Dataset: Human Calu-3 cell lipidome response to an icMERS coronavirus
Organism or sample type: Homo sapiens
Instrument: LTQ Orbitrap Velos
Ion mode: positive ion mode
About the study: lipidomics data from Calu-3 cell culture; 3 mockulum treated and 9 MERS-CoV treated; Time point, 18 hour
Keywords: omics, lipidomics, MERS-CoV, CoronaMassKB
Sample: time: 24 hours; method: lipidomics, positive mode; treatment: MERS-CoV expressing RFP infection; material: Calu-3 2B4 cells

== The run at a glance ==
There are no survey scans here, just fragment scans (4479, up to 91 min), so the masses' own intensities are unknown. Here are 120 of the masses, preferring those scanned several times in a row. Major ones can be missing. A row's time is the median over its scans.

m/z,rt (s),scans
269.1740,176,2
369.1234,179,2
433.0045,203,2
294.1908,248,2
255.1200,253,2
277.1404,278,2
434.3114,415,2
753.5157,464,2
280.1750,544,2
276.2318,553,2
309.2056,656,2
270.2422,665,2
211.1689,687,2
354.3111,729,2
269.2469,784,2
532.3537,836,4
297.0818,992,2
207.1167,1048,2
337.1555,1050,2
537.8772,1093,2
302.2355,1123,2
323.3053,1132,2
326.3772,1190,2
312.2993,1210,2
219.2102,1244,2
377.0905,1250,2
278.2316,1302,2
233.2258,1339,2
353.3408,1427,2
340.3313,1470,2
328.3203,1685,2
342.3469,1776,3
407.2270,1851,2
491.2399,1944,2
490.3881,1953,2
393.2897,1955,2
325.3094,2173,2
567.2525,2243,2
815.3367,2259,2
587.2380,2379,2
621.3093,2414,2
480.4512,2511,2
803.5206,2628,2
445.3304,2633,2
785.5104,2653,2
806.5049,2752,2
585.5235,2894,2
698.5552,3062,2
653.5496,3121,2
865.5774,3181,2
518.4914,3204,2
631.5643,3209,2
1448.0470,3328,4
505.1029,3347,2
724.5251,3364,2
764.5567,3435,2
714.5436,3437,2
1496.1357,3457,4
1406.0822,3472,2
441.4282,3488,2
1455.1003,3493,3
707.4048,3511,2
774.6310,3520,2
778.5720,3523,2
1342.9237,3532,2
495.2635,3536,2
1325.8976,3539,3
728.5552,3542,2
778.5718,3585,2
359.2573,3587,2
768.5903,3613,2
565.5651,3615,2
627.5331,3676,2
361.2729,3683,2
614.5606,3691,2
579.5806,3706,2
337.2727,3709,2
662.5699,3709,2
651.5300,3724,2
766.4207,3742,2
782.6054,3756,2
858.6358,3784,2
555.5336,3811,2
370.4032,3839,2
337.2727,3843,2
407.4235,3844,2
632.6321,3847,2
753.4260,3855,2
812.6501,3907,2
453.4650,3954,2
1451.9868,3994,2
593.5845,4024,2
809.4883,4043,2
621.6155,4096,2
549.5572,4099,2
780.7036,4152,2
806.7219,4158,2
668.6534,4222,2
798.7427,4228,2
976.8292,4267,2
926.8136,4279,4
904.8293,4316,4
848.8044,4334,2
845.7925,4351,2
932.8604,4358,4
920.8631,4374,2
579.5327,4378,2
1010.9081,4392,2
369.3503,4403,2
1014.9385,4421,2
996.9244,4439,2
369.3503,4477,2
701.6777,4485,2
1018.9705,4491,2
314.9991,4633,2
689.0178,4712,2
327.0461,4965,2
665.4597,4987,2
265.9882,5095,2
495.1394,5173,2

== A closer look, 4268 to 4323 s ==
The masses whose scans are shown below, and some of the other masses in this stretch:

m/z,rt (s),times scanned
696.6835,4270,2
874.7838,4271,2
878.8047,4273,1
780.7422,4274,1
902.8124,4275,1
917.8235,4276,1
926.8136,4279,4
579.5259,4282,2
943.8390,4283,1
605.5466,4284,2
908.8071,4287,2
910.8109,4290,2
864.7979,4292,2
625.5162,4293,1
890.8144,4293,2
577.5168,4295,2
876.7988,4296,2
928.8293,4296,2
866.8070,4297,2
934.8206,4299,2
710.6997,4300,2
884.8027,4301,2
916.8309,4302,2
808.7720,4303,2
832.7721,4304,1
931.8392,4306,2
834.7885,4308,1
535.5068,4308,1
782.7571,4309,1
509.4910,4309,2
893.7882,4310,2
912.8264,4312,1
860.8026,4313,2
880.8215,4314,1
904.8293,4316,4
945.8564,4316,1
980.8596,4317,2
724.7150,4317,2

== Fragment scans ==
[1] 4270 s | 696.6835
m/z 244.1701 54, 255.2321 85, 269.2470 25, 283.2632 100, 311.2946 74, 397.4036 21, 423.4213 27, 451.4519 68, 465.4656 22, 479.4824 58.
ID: Tentatively dinonadecan-9-yl hexanedioate, CCCCCCCCCCC(CCCCCCCC)OC(=O)CCCCC(=O)OC(CCCCCCCC)CCCCCCCCCC or a related isomer (C44H86O4, [M+NH4]+).
Peaks:
  479.4824 C32H63O2+
  465.4656 C31H61O2+
  451.4519 C30H59O2+
  423.4213 C28H55O2+
  397.4036 C26H53O2+
  311.2946 C20H39O2+
  283.2632 C18H35O2+
  269.2470 C17H33O2+
  255.2321 C16H31O2+

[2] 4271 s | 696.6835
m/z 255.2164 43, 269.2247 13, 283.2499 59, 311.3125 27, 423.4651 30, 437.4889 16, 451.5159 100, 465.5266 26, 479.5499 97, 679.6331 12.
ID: Best ion formula, uncertain: C44H90NO4+. A better scan would help confirm this. Some main peaks are unassigned, so the spectrum may be mixed.

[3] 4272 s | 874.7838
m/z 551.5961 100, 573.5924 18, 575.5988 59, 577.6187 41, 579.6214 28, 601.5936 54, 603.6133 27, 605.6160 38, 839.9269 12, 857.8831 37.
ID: Best ion formula, uncertain: C55H104NO6+.

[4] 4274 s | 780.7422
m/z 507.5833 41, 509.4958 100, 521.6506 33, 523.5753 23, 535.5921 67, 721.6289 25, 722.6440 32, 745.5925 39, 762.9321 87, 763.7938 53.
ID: Best ion formula, uncertain: C49H98NO5+.

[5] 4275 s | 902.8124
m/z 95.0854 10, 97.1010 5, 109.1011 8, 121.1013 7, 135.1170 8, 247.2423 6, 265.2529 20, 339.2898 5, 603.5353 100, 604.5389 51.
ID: triacylglycerol; TG 54:3; C57H104O6; [M+NH4]+.
Peaks:
  603.5353 C39H71O4+
  339.2898 C21H39O3+
  265.2529 C18H33O+
  247.2423 C18H31+
  135.1170 C10H15+
  121.1013 C9H13+
  109.1011 C8H13+
  97.1010 C7H13+
  95.0854 C7H11+

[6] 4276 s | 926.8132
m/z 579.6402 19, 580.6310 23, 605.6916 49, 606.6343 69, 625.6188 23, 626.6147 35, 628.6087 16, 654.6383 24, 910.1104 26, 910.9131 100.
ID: Best ion formula, uncertain: C59H108NO6+.

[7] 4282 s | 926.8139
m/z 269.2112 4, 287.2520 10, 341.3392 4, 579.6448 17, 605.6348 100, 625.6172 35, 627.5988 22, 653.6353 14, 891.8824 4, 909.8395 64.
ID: Composition C59H108NO6+; not identified further. A better scan would help confirm this.

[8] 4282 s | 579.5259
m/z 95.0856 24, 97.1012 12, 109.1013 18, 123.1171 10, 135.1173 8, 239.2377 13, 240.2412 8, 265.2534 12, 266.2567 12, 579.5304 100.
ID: Small ions: 135.1173 C10H15+, 123.1171 C9H15+, 109.1013 C8H13+, 97.1012 C7H13+, 95.0856 C7H11+. No confident formula. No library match.

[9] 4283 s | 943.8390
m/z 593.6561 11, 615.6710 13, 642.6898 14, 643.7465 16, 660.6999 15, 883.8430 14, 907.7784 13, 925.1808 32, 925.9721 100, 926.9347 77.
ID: Best ion formula, uncertain: C59H111N2O6+. This ion alone may not settle the call.

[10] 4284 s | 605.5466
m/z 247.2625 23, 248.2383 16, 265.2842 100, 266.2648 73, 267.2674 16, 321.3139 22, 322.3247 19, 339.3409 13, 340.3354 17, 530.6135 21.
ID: Composition C39H73O4+; not identified further. A better scan would help confirm this.

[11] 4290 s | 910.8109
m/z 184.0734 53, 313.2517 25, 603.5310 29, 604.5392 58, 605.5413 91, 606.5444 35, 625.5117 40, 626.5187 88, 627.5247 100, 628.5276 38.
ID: No confident formula. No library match.

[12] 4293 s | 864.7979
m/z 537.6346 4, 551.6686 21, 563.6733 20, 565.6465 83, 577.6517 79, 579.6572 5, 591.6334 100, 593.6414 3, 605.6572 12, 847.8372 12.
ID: Best ion formula, uncertain: C54H106NO6+. A better scan would help confirm this.

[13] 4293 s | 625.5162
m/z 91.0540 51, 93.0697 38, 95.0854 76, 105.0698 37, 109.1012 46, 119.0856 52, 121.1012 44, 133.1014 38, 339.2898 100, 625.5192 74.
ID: Composition C41H69O4+; not identified further. Likely class: Glycerolipids.
Peaks:
  625.5192 precursor
  339.2898 C21H39O3+
  133.1014 C10H13+
  121.1012 C9H13+
  119.0856 C9H11+
  109.1012 C8H13+
  105.0698 C8H9+
  95.0854 C7H11+
  93.0697 C7H9+
  91.0540 C7H7+

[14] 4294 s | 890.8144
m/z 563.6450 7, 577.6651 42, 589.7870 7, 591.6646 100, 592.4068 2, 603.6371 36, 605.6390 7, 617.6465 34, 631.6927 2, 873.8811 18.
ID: Best ion formula, uncertain: C56H108NO6+.

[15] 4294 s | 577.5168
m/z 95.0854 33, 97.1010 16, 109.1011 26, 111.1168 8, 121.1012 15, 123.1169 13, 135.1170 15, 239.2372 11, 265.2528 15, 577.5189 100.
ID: Composition C37H69O4+; not identified further. Likely class: Glycerolipids.
Peaks:
  577.5189 precursor
  265.2528 C18H33O+
  239.2372 C16H31O+
  135.1170 C10H15+
  123.1169 C9H15+
  121.1012 C9H13+
  111.1168 C8H15+
  109.1011 C8H13+
  97.1010 C7H13+
  95.0854 C7H11+

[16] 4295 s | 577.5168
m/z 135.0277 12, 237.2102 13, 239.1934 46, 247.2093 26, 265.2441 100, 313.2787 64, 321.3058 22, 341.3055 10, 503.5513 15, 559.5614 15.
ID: Composition C37H69O4+; not identified further. A better scan would help confirm this.

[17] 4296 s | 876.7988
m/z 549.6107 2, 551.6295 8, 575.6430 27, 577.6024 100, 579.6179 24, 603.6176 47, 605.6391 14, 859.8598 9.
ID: Composition C55H106NO6+; not identified further. A better scan would help confirm this.

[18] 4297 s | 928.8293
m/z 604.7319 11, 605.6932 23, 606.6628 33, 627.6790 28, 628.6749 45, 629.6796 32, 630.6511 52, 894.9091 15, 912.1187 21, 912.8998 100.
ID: Best ion formula, uncertain: C59H110NO6+.

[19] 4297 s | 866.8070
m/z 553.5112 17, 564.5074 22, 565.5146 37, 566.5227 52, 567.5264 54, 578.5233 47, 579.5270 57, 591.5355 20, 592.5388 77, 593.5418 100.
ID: Best ion formula, uncertain: C54H106NO6+. The selected precursor is its M+2 isotope peak.

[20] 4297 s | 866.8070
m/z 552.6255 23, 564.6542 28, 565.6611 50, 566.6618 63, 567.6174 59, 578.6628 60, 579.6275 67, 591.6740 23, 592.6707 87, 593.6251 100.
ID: Best ion formula, uncertain: C54H106NO6+. The selected precursor is its M+2 isotope peak.

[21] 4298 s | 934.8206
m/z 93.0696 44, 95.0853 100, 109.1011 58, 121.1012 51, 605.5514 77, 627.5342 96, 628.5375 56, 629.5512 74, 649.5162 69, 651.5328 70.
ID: Best ion formula, uncertain: C61H108NO5+. This ion alone may not settle the call.
Peaks:
  651.5328 C43H71O4+
  629.5512 C41H73O4+
  627.5342 C41H71O4+
  605.5514 C39H73O4+
  121.1012 C9H13+
  109.1011 C8H13+
  95.0853 C7H11+
  93.0696 C7H9+

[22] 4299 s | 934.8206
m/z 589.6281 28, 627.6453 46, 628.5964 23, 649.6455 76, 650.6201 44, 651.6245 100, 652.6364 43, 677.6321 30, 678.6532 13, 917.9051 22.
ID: Best ion formula, uncertain: C61H108NO5+. A better scan would help confirm this.
Peaks:
  628.5964 C46H76+•
  627.6453 C44H83O+
  589.6281 C41H81O+

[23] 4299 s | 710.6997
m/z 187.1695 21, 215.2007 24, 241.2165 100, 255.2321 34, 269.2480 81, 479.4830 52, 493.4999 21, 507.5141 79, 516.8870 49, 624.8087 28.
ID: Ion C45H92NO4+, likely [M+NH4]+ of C45H88O4; structure open.
Peaks:
  507.5141 C34H67O2+
  493.4999 C33H65O2+
  479.4830 C32H63O2+
  269.2480 C17H33O2+
  255.2321 C16H31O2+
  241.2165 C15H29O2+
  215.2007 C13H27O2+
  187.1695 C11H23O2+

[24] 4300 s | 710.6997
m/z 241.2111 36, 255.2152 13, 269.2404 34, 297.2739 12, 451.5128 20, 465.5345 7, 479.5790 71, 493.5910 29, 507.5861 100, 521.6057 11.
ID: Best ion formula, uncertain: C45H92NO4+.

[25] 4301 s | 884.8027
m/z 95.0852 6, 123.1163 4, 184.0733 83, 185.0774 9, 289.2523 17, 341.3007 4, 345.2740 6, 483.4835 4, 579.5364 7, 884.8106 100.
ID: Small ions: 123.1163 C9H15+, 95.0852 C7H11+. No confident formula. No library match.

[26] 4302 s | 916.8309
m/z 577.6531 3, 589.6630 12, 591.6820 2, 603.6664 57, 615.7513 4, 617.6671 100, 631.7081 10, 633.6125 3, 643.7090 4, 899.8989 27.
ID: Composition C58H110NO6+; not identified further.

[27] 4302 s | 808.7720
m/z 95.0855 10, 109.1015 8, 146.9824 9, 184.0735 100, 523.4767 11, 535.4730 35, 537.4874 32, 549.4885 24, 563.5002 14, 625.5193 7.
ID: Small ions: 109.1015 C8H13+, 95.0855 C7H11+. No confident formula. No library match.

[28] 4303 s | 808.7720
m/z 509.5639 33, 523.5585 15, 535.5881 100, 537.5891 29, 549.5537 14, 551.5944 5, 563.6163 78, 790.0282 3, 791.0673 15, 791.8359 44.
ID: Best ion formula, uncertain: C51H102NO5+. A better scan would help confirm this.

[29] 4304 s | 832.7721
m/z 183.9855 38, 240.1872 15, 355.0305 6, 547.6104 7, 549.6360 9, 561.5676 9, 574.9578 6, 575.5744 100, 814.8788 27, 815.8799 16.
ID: Best ion formula, uncertain: C53H102NO5+.
Peaks:
  575.5744 C39H75O2+
  549.6360 C39H81+
  240.1872 C18H24+•

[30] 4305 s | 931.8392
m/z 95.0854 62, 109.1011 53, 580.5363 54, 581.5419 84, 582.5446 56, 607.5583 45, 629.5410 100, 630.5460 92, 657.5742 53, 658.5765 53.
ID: Best ion formula, uncertain: C58H111N2O6+. This ion alone may not settle the call.
Peaks:
  658.5765 C42H76NO4+
  630.5460 C40H72NO4+
  629.5410 C40H71NO4+•
  582.5446 C36H72NO4+
  109.1011 C8H13+
  95.0854 C7H11+

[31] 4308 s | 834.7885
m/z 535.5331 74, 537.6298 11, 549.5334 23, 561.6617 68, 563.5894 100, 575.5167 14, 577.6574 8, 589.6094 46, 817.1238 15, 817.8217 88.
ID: Best ion formula, uncertain: C53H104NO5+. A better scan would help confirm this.

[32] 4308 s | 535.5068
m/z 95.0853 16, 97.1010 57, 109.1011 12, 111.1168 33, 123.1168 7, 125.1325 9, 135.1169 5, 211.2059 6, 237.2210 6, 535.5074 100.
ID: Best ion formula, uncertain: C35H67O3+.
Peaks:
  535.5074 precursor
  237.2210 C16H29O+
  211.2059 C14H27O+
  135.1169 C10H15+
  125.1325 C9H17+
  123.1168 C9H15+
  111.1168 C8H15+
  109.1011 C8H13+
  97.1010 C7H13+
  95.0853 C7H11+

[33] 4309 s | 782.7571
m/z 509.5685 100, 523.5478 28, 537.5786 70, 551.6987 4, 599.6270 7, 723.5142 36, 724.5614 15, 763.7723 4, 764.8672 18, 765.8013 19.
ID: Best ion formula, uncertain: C49H100NO5+.

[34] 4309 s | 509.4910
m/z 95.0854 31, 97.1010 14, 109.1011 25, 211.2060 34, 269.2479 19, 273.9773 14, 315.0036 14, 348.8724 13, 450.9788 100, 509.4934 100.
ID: Best ion formula, uncertain: C33H65O3+. A better scan would help confirm this.
Peaks:
  509.4934 precursor
  269.2479 C17H33O2+
  211.2060 C14H27O+
  109.1011 C8H13+
  97.1010 C7H13+
  95.0854 C7H11+

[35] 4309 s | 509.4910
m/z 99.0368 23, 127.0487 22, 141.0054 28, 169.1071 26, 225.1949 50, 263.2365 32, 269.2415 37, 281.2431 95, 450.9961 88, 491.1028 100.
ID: Best ion formula, uncertain: C33H65O3+. A better scan would help confirm this. Some main peaks are unassigned, so the spectrum may be mixed.

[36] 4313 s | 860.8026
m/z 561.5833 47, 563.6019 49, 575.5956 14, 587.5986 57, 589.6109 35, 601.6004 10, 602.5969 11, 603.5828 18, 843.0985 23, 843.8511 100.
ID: Best ion formula, uncertain: C55H106NO5+. A better scan would help confirm this.

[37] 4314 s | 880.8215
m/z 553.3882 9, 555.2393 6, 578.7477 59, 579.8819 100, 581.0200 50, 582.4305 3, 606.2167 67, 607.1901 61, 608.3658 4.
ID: Best ion formula, uncertain: C55H108NO6+. The selected precursor is its M+2 isotope peak.

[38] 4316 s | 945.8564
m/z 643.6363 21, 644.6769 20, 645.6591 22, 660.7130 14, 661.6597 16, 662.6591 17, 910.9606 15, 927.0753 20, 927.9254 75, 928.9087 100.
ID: Best ion formula, uncertain: C59H113N2O6+. This ion alone may not settle the call.

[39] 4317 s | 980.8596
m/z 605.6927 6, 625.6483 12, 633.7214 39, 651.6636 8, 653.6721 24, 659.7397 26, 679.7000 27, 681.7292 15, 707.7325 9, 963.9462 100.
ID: Composition C63H114NO6+; not identified further. A better scan would help confirm this.

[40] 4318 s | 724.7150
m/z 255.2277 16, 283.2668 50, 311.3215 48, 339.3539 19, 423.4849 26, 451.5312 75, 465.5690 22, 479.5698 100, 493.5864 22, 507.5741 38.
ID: Best ion formula, uncertain: C46H94NO4+. A better scan would help confirm this. Some main peaks are unassigned, so the spectrum may be mixed.

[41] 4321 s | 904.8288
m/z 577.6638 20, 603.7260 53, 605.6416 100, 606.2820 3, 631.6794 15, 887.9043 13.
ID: Best ion formula, uncertain: C57H110NO6+. A better scan would help confirm this.

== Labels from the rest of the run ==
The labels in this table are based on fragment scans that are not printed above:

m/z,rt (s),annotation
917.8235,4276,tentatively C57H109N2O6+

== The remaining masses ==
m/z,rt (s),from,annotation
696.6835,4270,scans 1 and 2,"tentatively dinonadecan-9-yl hexanedioate or an isomer, C44H86O4 [M+NH4]+"
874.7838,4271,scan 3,tentatively C55H104NO6+
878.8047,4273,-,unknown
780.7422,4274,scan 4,tentatively C49H98NO5+
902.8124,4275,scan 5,"TG 54:3, C57H104O6 [M+NH4]+"
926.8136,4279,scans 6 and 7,tentatively C59H108NO6+
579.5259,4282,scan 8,unknown
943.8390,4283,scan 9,tentatively C59H111N2O6+
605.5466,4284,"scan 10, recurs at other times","probably C39H73O4+ (perhaps background, or a peak's tail)"
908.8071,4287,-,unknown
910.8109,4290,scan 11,unknown
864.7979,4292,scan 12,tentatively C54H106NO6+
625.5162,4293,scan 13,C41H69O4+
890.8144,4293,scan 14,tentatively C56H108NO6+
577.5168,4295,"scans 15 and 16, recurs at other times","C37H69O4+ (perhaps background, or a peak's tail)"
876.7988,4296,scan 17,probably C55H106NO6+
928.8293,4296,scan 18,tentatively C59H110NO6+
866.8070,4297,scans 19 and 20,perhaps an isotope peak of C54H106NO6+
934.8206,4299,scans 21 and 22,tentatively C61H108NO5+
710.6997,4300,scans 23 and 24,probably C45H88O4 [M+NH4]+
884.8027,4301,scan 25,unknown
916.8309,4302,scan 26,probably C58H110NO6+
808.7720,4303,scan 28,tentatively C51H102NO5+
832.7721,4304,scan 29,tentatively C53H102NO5+
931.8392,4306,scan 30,tentatively C58H111N2O6+
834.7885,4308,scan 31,tentatively C53H104NO5+
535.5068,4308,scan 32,tentatively C35H67O3+
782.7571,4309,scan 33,tentatively C49H100NO5+
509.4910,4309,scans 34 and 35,tentatively C33H65O3+
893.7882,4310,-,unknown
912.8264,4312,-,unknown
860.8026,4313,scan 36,tentatively C55H106NO5+
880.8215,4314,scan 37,perhaps an isotope peak of C55H108NO6+
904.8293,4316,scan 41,tentatively C57H110NO6+
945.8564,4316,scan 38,tentatively C59H113N2O6+
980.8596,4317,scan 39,probably C63H114NO6+
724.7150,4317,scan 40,tentatively C46H94NO4+ (the spectrum may be mixed)